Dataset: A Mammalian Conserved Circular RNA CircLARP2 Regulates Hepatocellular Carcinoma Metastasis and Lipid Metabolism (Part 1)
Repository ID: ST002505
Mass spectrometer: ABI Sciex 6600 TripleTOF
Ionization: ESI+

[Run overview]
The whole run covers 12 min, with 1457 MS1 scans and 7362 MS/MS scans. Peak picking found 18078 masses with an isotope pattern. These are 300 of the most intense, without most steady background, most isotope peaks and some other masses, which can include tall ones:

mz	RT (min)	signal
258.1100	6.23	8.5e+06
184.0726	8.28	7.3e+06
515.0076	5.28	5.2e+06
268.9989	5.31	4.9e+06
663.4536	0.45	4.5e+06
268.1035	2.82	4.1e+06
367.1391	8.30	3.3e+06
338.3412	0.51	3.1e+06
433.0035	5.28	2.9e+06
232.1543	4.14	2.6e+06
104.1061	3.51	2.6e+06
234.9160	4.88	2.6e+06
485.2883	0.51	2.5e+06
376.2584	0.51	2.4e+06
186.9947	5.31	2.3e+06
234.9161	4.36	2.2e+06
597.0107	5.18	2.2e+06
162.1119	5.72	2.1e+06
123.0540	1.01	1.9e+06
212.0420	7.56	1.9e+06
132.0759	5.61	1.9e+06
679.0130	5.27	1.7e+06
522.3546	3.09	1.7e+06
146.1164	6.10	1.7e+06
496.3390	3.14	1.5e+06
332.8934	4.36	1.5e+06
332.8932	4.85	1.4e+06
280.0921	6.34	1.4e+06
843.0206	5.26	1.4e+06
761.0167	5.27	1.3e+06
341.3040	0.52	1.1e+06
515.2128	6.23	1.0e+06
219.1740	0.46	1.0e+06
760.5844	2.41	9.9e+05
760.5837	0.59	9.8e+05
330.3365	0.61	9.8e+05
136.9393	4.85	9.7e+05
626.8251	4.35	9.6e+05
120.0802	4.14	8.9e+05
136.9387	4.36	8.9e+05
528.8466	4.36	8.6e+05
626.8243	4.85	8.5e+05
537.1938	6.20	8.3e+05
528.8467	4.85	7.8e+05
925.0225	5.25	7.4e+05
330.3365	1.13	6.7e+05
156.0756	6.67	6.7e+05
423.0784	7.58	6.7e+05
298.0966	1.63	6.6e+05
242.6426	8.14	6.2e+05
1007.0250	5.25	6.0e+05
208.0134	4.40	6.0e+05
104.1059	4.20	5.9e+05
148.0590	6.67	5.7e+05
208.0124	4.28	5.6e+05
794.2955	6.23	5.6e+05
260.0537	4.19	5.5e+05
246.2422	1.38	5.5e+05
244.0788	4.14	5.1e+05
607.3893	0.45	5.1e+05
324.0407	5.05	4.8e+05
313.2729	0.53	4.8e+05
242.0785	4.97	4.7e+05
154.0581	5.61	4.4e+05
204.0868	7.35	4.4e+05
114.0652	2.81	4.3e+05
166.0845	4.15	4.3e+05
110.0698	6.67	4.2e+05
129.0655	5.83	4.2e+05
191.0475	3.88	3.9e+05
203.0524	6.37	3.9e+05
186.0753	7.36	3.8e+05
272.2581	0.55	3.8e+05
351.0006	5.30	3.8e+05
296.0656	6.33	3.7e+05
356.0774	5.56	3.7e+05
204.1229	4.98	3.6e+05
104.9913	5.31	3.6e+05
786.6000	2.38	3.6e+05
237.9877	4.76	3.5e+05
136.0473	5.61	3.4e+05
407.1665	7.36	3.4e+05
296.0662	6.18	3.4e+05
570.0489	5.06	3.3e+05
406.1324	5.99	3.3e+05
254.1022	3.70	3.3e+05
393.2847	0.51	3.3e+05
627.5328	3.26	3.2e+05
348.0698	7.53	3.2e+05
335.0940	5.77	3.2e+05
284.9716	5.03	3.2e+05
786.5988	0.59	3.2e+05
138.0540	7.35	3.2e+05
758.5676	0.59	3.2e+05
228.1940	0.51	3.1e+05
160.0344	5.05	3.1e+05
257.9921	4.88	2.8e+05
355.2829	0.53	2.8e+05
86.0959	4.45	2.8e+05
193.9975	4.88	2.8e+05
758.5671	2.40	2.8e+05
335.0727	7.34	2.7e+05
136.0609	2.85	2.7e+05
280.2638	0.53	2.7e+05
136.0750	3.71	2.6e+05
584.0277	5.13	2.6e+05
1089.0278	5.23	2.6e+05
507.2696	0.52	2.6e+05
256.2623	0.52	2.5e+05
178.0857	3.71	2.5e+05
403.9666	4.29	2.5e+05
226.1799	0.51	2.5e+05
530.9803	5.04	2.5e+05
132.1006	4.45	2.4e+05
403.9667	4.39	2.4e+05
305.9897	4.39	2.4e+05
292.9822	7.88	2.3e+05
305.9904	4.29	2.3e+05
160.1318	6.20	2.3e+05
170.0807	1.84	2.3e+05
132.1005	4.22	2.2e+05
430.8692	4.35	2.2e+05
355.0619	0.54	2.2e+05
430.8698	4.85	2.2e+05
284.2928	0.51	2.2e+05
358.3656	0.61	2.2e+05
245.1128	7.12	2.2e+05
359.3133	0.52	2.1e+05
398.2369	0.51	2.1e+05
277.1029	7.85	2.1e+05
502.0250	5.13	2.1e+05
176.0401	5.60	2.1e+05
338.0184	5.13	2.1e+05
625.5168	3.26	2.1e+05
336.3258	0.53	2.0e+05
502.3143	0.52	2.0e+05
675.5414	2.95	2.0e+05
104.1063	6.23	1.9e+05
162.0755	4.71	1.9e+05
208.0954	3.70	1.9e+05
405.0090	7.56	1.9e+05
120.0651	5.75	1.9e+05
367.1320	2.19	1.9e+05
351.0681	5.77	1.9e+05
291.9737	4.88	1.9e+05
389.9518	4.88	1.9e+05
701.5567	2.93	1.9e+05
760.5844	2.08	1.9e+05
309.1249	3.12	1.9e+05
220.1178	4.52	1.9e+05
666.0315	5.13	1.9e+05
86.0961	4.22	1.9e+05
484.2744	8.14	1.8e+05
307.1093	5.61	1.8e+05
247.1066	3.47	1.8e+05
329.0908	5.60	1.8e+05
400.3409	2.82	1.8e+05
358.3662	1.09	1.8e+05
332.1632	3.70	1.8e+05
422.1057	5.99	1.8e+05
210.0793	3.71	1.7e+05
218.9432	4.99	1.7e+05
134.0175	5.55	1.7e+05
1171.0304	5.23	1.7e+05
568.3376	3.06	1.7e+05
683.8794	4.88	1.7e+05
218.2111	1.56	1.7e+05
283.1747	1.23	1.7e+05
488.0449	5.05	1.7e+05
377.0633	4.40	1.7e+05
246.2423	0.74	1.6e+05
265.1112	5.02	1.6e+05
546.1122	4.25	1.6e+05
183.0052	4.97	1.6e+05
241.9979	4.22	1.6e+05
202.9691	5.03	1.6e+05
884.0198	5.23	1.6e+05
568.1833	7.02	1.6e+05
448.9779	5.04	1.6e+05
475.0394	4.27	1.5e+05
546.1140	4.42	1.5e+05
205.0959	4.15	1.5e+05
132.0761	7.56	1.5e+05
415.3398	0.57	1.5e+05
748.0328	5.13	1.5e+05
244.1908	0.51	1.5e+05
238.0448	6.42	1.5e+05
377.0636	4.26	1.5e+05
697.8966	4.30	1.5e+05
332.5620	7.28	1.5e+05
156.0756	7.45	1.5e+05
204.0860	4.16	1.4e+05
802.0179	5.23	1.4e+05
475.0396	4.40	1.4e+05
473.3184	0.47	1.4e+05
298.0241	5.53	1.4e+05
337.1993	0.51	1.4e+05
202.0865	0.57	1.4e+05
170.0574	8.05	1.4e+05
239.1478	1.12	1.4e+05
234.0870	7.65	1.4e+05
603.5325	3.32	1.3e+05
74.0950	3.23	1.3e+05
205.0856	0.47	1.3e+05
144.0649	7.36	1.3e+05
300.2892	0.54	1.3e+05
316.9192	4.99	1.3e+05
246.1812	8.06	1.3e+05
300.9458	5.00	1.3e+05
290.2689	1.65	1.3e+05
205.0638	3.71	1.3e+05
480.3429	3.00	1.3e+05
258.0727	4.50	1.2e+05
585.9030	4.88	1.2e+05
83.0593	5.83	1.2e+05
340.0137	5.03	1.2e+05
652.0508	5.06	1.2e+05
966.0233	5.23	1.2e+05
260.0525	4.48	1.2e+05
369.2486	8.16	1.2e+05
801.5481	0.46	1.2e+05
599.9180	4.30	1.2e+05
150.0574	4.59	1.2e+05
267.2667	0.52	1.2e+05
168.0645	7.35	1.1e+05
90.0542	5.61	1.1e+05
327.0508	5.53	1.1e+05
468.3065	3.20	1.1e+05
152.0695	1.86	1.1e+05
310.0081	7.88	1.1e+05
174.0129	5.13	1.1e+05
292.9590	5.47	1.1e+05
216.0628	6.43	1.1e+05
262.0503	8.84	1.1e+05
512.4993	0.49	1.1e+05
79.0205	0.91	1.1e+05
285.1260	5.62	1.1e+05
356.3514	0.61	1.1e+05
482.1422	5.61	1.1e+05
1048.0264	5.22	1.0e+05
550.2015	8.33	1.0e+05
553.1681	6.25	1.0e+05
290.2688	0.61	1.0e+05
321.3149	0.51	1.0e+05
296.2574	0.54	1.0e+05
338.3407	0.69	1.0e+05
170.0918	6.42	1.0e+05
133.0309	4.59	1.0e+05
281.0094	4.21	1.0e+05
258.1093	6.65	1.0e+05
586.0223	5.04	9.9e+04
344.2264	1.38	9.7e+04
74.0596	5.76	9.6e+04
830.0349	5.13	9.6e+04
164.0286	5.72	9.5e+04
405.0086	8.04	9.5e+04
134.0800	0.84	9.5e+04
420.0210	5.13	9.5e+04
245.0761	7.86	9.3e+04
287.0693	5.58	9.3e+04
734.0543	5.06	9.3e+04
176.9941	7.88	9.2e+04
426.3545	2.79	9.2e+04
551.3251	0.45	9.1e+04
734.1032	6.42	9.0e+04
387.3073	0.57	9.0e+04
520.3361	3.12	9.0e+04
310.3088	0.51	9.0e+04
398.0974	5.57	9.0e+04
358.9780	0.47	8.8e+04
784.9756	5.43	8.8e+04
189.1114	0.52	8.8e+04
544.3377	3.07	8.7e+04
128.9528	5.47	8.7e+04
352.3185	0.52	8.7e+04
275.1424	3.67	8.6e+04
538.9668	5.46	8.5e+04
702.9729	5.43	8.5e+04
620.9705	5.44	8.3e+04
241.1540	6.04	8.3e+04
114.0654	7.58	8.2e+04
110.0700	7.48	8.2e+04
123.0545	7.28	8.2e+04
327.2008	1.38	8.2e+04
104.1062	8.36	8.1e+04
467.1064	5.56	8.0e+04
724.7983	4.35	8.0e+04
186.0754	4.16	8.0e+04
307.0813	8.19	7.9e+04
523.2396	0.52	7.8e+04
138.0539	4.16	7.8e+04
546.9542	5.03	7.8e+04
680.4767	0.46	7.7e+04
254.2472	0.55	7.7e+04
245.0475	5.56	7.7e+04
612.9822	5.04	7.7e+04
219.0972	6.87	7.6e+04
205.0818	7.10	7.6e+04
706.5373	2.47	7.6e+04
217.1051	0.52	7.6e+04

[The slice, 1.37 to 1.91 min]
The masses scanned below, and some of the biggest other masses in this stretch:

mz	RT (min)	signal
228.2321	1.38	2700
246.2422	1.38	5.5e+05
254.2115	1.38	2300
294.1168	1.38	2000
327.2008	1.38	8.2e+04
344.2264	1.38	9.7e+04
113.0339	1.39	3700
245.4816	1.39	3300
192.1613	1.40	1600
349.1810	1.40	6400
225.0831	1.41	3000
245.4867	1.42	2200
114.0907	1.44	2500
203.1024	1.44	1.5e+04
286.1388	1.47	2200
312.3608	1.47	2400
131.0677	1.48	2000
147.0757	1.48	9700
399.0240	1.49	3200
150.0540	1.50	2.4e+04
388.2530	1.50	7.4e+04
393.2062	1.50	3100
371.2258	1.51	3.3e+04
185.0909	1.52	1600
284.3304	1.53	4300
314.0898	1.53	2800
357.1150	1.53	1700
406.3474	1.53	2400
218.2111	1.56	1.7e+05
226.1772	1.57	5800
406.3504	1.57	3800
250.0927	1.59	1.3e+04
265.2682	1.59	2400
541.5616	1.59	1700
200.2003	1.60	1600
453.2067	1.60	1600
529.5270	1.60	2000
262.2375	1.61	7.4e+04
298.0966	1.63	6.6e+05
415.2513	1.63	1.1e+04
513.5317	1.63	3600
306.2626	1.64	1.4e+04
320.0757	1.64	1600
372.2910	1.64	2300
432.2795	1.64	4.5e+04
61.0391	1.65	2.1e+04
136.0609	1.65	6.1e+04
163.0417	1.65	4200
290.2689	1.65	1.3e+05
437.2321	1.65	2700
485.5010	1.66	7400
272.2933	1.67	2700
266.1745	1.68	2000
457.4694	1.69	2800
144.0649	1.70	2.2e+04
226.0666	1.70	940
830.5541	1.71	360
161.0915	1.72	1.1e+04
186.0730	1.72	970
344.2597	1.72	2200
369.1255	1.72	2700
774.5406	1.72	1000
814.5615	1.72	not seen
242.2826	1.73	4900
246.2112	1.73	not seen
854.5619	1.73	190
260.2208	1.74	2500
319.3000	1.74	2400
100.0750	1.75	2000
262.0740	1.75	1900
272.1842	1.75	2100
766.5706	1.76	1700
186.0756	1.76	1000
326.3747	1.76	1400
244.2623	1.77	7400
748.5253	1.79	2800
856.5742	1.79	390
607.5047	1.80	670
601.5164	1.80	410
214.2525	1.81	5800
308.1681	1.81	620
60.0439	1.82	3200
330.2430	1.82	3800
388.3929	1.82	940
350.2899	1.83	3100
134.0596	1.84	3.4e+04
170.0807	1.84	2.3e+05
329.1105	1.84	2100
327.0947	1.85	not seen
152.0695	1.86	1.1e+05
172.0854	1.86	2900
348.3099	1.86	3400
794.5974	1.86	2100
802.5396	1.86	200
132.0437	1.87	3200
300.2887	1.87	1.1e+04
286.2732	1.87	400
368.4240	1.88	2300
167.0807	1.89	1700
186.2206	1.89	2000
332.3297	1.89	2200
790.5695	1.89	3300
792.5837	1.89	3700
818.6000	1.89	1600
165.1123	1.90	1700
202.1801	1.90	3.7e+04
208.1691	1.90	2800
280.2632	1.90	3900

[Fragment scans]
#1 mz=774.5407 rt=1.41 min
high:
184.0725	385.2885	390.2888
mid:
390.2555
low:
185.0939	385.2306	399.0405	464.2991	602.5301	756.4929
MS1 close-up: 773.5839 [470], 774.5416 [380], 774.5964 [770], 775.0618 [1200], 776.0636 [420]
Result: Tentative composition C45H77NO7P+. The spectrum may be mixed.
Fragment ions: 184.0725 = C5H15NO4P+; 185.0939 = C6H18O4P+

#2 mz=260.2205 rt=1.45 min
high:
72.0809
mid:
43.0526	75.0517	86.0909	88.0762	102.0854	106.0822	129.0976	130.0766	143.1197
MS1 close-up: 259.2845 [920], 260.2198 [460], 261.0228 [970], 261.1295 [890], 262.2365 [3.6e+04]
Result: Low-mass fragments fit 88.0762 C4H10NO+, 72.0809 C4H10N+, 43.0526 C3H7+. The spectrum may be mixed.

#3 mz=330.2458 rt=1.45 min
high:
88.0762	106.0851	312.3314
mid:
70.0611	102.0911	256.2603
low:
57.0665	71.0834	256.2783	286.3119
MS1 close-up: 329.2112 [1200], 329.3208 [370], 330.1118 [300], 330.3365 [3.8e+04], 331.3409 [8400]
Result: Low-mass fragments fit 106.0851 C4H12NO2+, 88.0762 C4H10NO+. The spectrum may be mixed.

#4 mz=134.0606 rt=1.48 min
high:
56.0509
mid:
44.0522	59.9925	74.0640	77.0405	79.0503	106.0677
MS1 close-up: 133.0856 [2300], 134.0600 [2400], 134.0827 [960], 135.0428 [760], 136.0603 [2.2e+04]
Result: The ion is C8H8NO+. A better scan would help confirm this. Some main peaks are unassigned, so the spectrum may be mixed.

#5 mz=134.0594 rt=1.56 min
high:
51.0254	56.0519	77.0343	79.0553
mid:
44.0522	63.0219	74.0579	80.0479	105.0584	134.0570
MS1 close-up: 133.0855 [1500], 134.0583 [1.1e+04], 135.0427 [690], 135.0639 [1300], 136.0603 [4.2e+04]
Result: Tentative composition C8H8NO+. Possibly formed in the source.

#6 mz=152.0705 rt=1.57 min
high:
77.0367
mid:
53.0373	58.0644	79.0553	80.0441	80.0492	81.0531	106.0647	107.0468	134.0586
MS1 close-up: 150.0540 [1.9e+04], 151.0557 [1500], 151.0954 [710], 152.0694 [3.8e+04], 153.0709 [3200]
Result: The ion is C8H10NO2+.

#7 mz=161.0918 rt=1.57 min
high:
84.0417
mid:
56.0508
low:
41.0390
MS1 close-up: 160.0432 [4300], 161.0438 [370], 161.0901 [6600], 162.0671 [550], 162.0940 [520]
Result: The ion is C6H13N2O3+. Another ion of the same compound would help confirm this. Some main peaks are unassigned, so the spectrum may be mixed.

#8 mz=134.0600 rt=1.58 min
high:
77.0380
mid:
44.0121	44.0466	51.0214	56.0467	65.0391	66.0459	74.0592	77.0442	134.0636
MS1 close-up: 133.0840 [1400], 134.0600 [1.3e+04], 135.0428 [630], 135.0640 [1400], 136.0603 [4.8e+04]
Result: Comes out with scan 6, whose fragments include this mass, so it may be a piece broken off in the ion source. Without that clue: Low-mass fragments fit 65.0391 C5H5+.

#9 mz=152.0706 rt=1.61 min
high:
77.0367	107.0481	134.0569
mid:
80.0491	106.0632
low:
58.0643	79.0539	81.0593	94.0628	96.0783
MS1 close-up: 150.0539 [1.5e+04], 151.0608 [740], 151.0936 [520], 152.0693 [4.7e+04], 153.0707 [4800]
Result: The ion is C8H10NO2+.

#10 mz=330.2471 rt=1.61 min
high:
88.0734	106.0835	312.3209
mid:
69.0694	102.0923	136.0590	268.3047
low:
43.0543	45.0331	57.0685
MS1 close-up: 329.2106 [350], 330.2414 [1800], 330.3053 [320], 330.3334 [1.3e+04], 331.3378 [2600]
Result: Low-mass fragments fit 69.0694 C5H9+, 57.0685 C4H9+, 45.0331 C2H5O+, 43.0543 C3H7+.

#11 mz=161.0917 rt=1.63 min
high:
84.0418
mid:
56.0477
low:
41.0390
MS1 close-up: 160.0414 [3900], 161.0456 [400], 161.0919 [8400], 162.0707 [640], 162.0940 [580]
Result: The ion is C6H13N2O3+. Another ion of the same compound would help confirm this. Some main peaks are unassigned, so the spectrum may be mixed.

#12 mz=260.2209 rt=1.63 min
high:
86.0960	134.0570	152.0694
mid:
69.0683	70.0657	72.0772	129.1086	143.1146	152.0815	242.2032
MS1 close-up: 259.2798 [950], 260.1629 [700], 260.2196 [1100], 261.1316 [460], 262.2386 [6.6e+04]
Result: Tentative composition C14H30NO3+. A better scan would help confirm this. Some main peaks are unassigned, so the spectrum may be mixed. The spectrum may be mixed.

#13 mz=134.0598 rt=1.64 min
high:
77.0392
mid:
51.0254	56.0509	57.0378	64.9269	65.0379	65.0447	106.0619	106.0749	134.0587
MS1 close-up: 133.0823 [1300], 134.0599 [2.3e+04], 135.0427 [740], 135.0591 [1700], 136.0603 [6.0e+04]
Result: Comes out with scan 6, whose fragments include this mass, so it may be a piece formed before the scan. From this scan alone: The ion is C8H8NO+. Possibly formed in the source.

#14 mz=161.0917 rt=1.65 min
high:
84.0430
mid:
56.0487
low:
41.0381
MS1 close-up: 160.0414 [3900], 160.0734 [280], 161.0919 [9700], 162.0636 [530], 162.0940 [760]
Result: Likely formula C6H12N2O3 ([M+H]+, ion C6H13N2O3+).
Fragment ions: 41.0381 = C3H5+; 56.0487 = C3H6N+; 84.0430 = C4H6NO+
Structure candidates for C6H12N2O3 [M+H]+, most likely first: 0.12 Methyl 2,5-diamino-5-oxopentanoate, COC(=O)C(N)CCC(N)=O; 0.88 something else

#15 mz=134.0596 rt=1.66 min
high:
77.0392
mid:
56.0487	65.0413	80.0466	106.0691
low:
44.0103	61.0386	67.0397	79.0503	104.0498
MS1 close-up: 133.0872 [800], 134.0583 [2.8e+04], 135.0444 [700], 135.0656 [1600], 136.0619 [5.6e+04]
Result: Appears at about the same time as scan 6, which has this ion among its fragments, so it may be a piece broken off in the ion source. From this scan alone: The ion is C8H8NO+. A better scan would help confirm this.

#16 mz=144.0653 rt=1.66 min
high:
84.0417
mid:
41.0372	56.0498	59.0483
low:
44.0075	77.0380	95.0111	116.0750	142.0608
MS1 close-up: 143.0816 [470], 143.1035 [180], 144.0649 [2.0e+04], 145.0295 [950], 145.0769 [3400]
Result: Likely formula C6H9NO3 ([M+H]+, ion C6H10NO3+).

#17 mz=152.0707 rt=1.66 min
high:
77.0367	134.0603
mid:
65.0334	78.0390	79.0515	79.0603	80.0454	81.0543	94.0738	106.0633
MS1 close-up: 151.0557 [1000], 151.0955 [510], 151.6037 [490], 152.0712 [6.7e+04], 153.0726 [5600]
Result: The ion is C8H10NO2+. Another ion of the same compound would help confirm this. Some main peaks are unassigned, so the spectrum may be mixed.

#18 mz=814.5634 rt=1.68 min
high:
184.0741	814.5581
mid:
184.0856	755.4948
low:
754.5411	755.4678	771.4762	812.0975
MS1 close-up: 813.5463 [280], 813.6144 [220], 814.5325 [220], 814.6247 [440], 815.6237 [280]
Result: Tentative composition C44H81NO10P+. A better scan would help confirm this.
Fragment ions: 754.5411 = C42H77NO8P+; 814.5581 = C44H81NO10P+ precursor

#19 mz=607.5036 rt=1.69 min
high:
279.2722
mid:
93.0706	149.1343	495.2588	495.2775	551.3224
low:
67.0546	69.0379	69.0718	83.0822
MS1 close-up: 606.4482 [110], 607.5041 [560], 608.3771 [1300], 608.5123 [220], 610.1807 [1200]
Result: Low-mass fragments fit 93.0706 C7H9+, 67.0546 C5H7+.

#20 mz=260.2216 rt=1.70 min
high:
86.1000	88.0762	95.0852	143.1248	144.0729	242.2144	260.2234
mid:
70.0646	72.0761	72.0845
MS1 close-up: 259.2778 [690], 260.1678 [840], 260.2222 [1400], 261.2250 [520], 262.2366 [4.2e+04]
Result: Tentative composition C14H30NO3+. Some main peaks are unassigned, so the spectrum may be mixed.

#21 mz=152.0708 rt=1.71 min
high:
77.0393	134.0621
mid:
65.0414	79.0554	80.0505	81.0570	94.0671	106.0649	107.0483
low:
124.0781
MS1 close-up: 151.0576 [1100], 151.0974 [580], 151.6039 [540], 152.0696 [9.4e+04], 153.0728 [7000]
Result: The ion is C8H10NO2+.
Fragment ions: 77.0393 = C6H5+; 79.0554 = C6H7+; 80.0505 = C5H6N+; 106.0649 = C7H8N+; 107.0483 = C7H7O+

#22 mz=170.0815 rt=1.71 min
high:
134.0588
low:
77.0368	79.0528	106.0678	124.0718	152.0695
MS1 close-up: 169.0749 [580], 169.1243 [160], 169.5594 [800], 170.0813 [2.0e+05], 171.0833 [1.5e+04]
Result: pyridoxine, C8H11NO3, [M+H]+, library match (level 2). SMILES Cc1ncc(CO)c(CO)c1O. Class: Organoheterocyclic compounds / Pyridines and derivatives.
Fragment ions: 79.0528 = C6H7+; 134.0588 = C8H8NO+; 152.0695 = C8H10NO2+

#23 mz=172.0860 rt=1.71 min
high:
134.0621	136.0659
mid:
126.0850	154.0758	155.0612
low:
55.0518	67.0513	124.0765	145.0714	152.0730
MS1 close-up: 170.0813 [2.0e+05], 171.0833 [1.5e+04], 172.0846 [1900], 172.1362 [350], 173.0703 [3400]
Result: Tentative composition C8H12NO3+. What was isolated is the M+2 isotope of that ion. The spectrum may be mixed.

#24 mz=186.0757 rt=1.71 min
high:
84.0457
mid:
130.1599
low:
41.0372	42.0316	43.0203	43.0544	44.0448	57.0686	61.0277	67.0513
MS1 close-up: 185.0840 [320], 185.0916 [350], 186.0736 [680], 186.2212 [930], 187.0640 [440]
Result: Tentative composition C8H12NO4+. A better scan would help confirm this. The spectrum may be mixed.
Fragment ions: 41.0372 = C3H5+; 43.0544 = C3H7+; 57.0686 = C4H9+; 61.0277 = C2H5O2+; 84.0457 = C4H6NO+

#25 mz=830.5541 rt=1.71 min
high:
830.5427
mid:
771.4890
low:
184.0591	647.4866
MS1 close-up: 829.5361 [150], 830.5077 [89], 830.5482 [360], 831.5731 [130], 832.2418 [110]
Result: Tentative composition C42H82NNaO11P+.

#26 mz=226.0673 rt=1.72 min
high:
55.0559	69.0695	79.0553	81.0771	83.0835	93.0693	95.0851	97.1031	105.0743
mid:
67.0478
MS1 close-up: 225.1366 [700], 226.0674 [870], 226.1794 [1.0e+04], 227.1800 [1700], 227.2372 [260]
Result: Low-mass fragments fit 79.0553 C6H7+, 69.0695 C5H9+. The spectrum may be mixed.

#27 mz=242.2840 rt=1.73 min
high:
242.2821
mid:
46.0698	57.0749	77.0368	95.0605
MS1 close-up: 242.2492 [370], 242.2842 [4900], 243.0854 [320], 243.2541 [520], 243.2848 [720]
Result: Tentative composition C16H36N+. Some main peaks are unassigned, so the spectrum may be mixed.

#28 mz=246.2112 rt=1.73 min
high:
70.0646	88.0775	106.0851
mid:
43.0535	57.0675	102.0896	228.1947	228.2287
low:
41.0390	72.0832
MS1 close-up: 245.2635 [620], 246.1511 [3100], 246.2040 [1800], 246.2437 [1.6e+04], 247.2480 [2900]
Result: Low-mass fragments fit 43.0535 C3H7+, 41.0390 C3H5+.

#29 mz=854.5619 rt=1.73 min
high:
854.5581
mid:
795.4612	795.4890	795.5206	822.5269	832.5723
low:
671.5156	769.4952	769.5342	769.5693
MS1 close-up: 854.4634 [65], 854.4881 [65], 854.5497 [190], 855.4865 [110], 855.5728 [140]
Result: Tentative composition C48H82NNaO8P+. Another ion of the same compound would help confirm this.

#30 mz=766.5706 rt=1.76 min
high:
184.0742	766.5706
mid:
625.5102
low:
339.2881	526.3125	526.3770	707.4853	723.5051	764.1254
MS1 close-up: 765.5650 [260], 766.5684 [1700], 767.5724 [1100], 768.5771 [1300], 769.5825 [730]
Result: Level 3: PC O-36:5 | C44H80NO7P | [M+H]+. Only the total of carbons and double bonds is known.
Fragment ions: 339.2881 = C21H39O3+; 766.5706 = C44H81NO7P+ precursor

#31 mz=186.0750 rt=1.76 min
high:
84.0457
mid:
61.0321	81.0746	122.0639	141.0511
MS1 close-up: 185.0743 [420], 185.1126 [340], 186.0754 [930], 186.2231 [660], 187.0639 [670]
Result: Tentative composition C8H12NO4+. A better scan would help confirm this. The spectrum may be mixed.
Fragment ions: 84.0457 = C4H6NO+

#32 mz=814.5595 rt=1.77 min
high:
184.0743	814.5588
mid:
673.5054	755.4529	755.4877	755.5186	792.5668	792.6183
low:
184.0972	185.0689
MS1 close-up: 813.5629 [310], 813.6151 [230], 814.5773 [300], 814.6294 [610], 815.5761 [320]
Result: Tentative composition C44H81NO10P+.
Fragment ions: 184.0972 = C9H14NO3+; 755.4877 = C41H72O10P+; 755.5186 = C42H76O9P+; 814.5588 = C44H81NO10P+ precursor

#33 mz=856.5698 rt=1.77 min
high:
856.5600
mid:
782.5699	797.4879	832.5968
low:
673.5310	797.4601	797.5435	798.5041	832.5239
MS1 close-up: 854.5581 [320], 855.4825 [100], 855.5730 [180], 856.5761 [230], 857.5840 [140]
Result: Tentative composition C44H84NNaO11P+. Another ion of the same compound would help confirm this.
Fragment ions: 797.4879 = C41H75NaO11P+; 856.5600 = C44H84NNaO11P+ precursor

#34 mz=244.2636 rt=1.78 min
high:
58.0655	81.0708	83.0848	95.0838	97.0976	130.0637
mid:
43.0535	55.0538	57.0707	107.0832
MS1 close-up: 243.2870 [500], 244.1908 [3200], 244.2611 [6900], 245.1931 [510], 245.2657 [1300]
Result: Low-mass fragments fit 58.0655 C3H8N+, 57.0707 C4H9+, 43.0535 C3H7+.

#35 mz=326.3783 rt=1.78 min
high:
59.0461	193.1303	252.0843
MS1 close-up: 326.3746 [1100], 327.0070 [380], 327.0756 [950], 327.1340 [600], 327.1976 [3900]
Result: Tentative composition C22H48N+.

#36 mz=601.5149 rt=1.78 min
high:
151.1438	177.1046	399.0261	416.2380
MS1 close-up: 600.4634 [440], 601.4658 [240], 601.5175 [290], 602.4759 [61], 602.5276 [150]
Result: Tentative composition C32H70N2NaO6+. Another ion of the same compound would help confirm this. The spectrum may be mixed.

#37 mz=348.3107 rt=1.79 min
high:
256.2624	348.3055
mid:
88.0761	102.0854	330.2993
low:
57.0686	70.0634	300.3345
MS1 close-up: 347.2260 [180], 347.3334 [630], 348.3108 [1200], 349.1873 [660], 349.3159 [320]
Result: Neutral losses: H2O to 330.2993. Candidate ion formulas, none certain: C19H42NO4+ 0.89. Top candidate: [M+H]+ of C19H41NO4. Under C19H42NO4+: fragment formulas: 330.2993 C19H40NO3+, 256.2624 C16H34NO+, 88.0761 C4H10NO+, 57.0686 C4H9+.

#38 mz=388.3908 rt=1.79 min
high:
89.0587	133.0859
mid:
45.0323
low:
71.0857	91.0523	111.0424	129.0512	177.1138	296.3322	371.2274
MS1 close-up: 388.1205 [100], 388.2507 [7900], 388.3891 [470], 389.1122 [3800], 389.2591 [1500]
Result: Tentative composition C27H50N+. Some main peaks are unassigned, so the spectrum may be mixed. The spectrum may be mixed.

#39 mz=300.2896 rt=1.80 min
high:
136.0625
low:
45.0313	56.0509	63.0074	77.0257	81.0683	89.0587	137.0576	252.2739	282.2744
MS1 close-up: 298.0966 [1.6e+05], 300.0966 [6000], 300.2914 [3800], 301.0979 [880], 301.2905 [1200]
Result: Tentative composition C18H38NO2+. Some main peaks are unassigned, so the spectrum may be mixed. The spectrum may be mixed.

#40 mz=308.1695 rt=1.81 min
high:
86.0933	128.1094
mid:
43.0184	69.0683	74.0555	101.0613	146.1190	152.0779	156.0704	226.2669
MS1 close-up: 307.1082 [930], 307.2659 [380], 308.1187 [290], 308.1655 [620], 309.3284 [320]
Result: Neutral losses: C6H10O5 to 146.1190. Low-mass fragments fit 146.1190 C7H16NO2+, 69.0683 C5H9+, 43.0184 C2H3O+.

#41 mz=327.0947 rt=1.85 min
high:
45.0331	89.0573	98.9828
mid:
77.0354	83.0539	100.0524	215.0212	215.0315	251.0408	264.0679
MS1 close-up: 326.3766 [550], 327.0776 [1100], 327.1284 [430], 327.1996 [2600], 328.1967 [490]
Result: Low-mass fragments fit 45.0331 C2H5O+.

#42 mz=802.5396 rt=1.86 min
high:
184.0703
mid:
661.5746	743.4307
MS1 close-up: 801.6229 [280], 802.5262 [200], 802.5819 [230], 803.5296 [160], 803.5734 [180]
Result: Tentative composition C46H77NO8P+.

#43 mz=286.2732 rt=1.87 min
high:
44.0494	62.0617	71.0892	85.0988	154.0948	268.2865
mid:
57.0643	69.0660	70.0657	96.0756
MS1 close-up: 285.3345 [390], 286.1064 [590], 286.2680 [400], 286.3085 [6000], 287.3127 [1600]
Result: Tentatively Pentadecanoyl Ethanolamide, CCCCCCCCCCCCCCC(=O)NCCO or a related isomer (C17H35NO2, [M+H]+).

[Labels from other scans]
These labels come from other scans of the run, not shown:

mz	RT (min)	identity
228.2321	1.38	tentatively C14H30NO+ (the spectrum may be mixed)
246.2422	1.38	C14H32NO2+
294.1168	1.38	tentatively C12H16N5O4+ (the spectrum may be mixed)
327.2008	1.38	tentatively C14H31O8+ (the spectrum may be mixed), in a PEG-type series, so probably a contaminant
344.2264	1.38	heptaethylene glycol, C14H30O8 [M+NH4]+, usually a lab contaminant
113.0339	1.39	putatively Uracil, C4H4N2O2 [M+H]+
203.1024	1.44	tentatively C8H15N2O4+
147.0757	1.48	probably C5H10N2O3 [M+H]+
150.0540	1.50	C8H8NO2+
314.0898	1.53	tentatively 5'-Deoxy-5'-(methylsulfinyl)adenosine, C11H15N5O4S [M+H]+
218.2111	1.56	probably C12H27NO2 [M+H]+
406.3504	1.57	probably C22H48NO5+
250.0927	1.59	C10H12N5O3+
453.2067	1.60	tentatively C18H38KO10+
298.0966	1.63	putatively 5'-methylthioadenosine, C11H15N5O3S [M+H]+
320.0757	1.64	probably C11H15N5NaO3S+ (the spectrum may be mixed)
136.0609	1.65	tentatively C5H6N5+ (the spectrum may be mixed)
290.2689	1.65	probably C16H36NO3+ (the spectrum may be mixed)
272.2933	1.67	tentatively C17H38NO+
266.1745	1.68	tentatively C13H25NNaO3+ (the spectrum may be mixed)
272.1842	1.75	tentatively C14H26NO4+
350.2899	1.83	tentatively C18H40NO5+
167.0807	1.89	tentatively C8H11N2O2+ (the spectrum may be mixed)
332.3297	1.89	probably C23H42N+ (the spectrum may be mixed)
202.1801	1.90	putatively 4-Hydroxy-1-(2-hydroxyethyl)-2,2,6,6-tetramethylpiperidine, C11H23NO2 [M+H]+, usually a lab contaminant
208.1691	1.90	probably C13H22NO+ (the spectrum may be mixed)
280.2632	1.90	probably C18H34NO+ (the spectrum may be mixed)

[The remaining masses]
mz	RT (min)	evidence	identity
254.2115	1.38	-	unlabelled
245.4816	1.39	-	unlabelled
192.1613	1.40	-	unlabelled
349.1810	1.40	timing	probably [M+Na]+ of the molecule that gives 344.2264 (heptaethylene glycol), usually a lab contaminant
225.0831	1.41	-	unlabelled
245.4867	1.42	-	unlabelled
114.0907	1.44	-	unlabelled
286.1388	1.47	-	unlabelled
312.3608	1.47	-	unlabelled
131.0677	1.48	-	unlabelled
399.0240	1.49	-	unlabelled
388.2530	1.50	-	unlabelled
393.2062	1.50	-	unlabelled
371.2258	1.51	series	likely a PEG-type polymer or detergent, one of a series with steps of C2H4O
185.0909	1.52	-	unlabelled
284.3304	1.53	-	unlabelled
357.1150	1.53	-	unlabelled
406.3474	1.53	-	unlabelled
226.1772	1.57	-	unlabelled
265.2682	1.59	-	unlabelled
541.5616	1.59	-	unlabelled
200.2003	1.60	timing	probably [M+H-H2O]+ of the molecule that gives 218.2111 (C12H27NO2)
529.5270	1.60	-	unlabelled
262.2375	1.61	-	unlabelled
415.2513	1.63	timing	probably [M+H]+ of the molecule that gives 453.2067 (tentatively C18H38O10)
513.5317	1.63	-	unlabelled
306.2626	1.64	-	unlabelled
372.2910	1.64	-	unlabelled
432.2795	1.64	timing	probably [M+NH4]+ of the molecule that gives 453.2067 (tentatively C18H38O10)
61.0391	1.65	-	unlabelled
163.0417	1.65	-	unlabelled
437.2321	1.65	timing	probably [M+Na]+ of the molecule that gives 453.2067 (tentatively C18H38O10)
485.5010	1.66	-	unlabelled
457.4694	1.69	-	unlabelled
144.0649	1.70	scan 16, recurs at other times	probably C6H9NO3 [M+H]+ (perhaps background, or a peak's tail)
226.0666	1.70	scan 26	unlabelled
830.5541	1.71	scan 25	tentatively C42H82NNaO11P+
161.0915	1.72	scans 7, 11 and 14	probably C6H12N2O3 [M+H]+
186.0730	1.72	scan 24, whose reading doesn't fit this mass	unlabelled
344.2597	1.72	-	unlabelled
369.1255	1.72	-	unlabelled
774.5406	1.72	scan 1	tentatively C45H77NO7P+ (the spectrum may be mixed)
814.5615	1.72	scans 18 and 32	tentatively C44H81NO10P+ (not in the survey scan, so doubtful)
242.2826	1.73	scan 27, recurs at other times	tentatively C16H36N+ (the spectrum may be mixed) (perhaps background, or a peak's tail)
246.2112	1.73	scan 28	unlabelled
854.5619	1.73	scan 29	tentatively C48H82NNaO8P+
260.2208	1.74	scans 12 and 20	tentatively C14H30NO3+ (the spectrum may be mixed)
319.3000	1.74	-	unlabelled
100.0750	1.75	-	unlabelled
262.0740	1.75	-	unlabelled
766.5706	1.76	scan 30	PC O-36:5, C44H80NO7P [M+H]+
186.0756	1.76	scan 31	tentatively C8H12NO4+ (the spectrum may be mixed)
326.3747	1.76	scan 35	tentatively C22H48N+
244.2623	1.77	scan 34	unlabelled
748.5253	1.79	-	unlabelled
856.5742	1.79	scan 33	tentatively C44H84NNaO11P+
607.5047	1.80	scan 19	unlabelled
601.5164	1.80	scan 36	tentatively C32H70N2NaO6+ (the spectrum may be mixed)
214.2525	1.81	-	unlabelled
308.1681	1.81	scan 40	unlabelled
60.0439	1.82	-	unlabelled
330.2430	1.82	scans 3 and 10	unlabelled
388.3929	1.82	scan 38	tentatively C27H50N+ (the spectrum may be mixed)
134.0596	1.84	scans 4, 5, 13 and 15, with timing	C8H8NO+, probably an in-source fragment of the molecule that gives 170.0807 (putatively pyridoxine)
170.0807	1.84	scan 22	putatively pyridoxine, C8H11NO3 [M+H]+
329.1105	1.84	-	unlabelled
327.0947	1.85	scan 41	unlabelled
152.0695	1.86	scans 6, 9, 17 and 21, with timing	C8H10NO2+, probably an in-source fragment of the molecule that gives 170.0807 (putatively pyridoxine)
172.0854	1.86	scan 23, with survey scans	probably an isotope peak of 170.0807
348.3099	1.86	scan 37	unlabelled
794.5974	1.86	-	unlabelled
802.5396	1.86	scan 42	tentatively C46H77NO8P+
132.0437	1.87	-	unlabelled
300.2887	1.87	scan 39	tentatively C18H38NO2+ (the spectrum may be mixed)
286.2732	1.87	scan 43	tentatively Pentadecanoyl Ethanolamide or an isomer, C17H35NO2 [M+H]+
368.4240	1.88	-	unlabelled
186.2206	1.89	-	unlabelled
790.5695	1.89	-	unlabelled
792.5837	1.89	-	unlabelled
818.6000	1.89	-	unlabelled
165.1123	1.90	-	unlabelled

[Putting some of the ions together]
- At 1.38 min, 2 masses probably come from one molecule, heptaethylene glycol (C14H30O8), usually a lab contaminant: 344.2264 [M+NH4]+ and 349.1810 [M+Na]+.
- At 1.56 min, 2 masses probably come from one molecule, C12H27NO2: 218.2111 [M+H]+ and 200.2003 [M+H-H2O]+.
- At 1.60 min, 4 masses probably come from one molecule, C18H38O10: 453.2067 [M+K]+, 415.2513 [M+H]+, 437.2321 [M+Na]+ and 432.2795 [M+NH4]+.
- At 1.84 min, 3 masses probably come from one molecule, putatively pyridoxine (C8H11NO3): 170.0807 [M+H]+, 134.0596 fragment and 152.0695 fragment.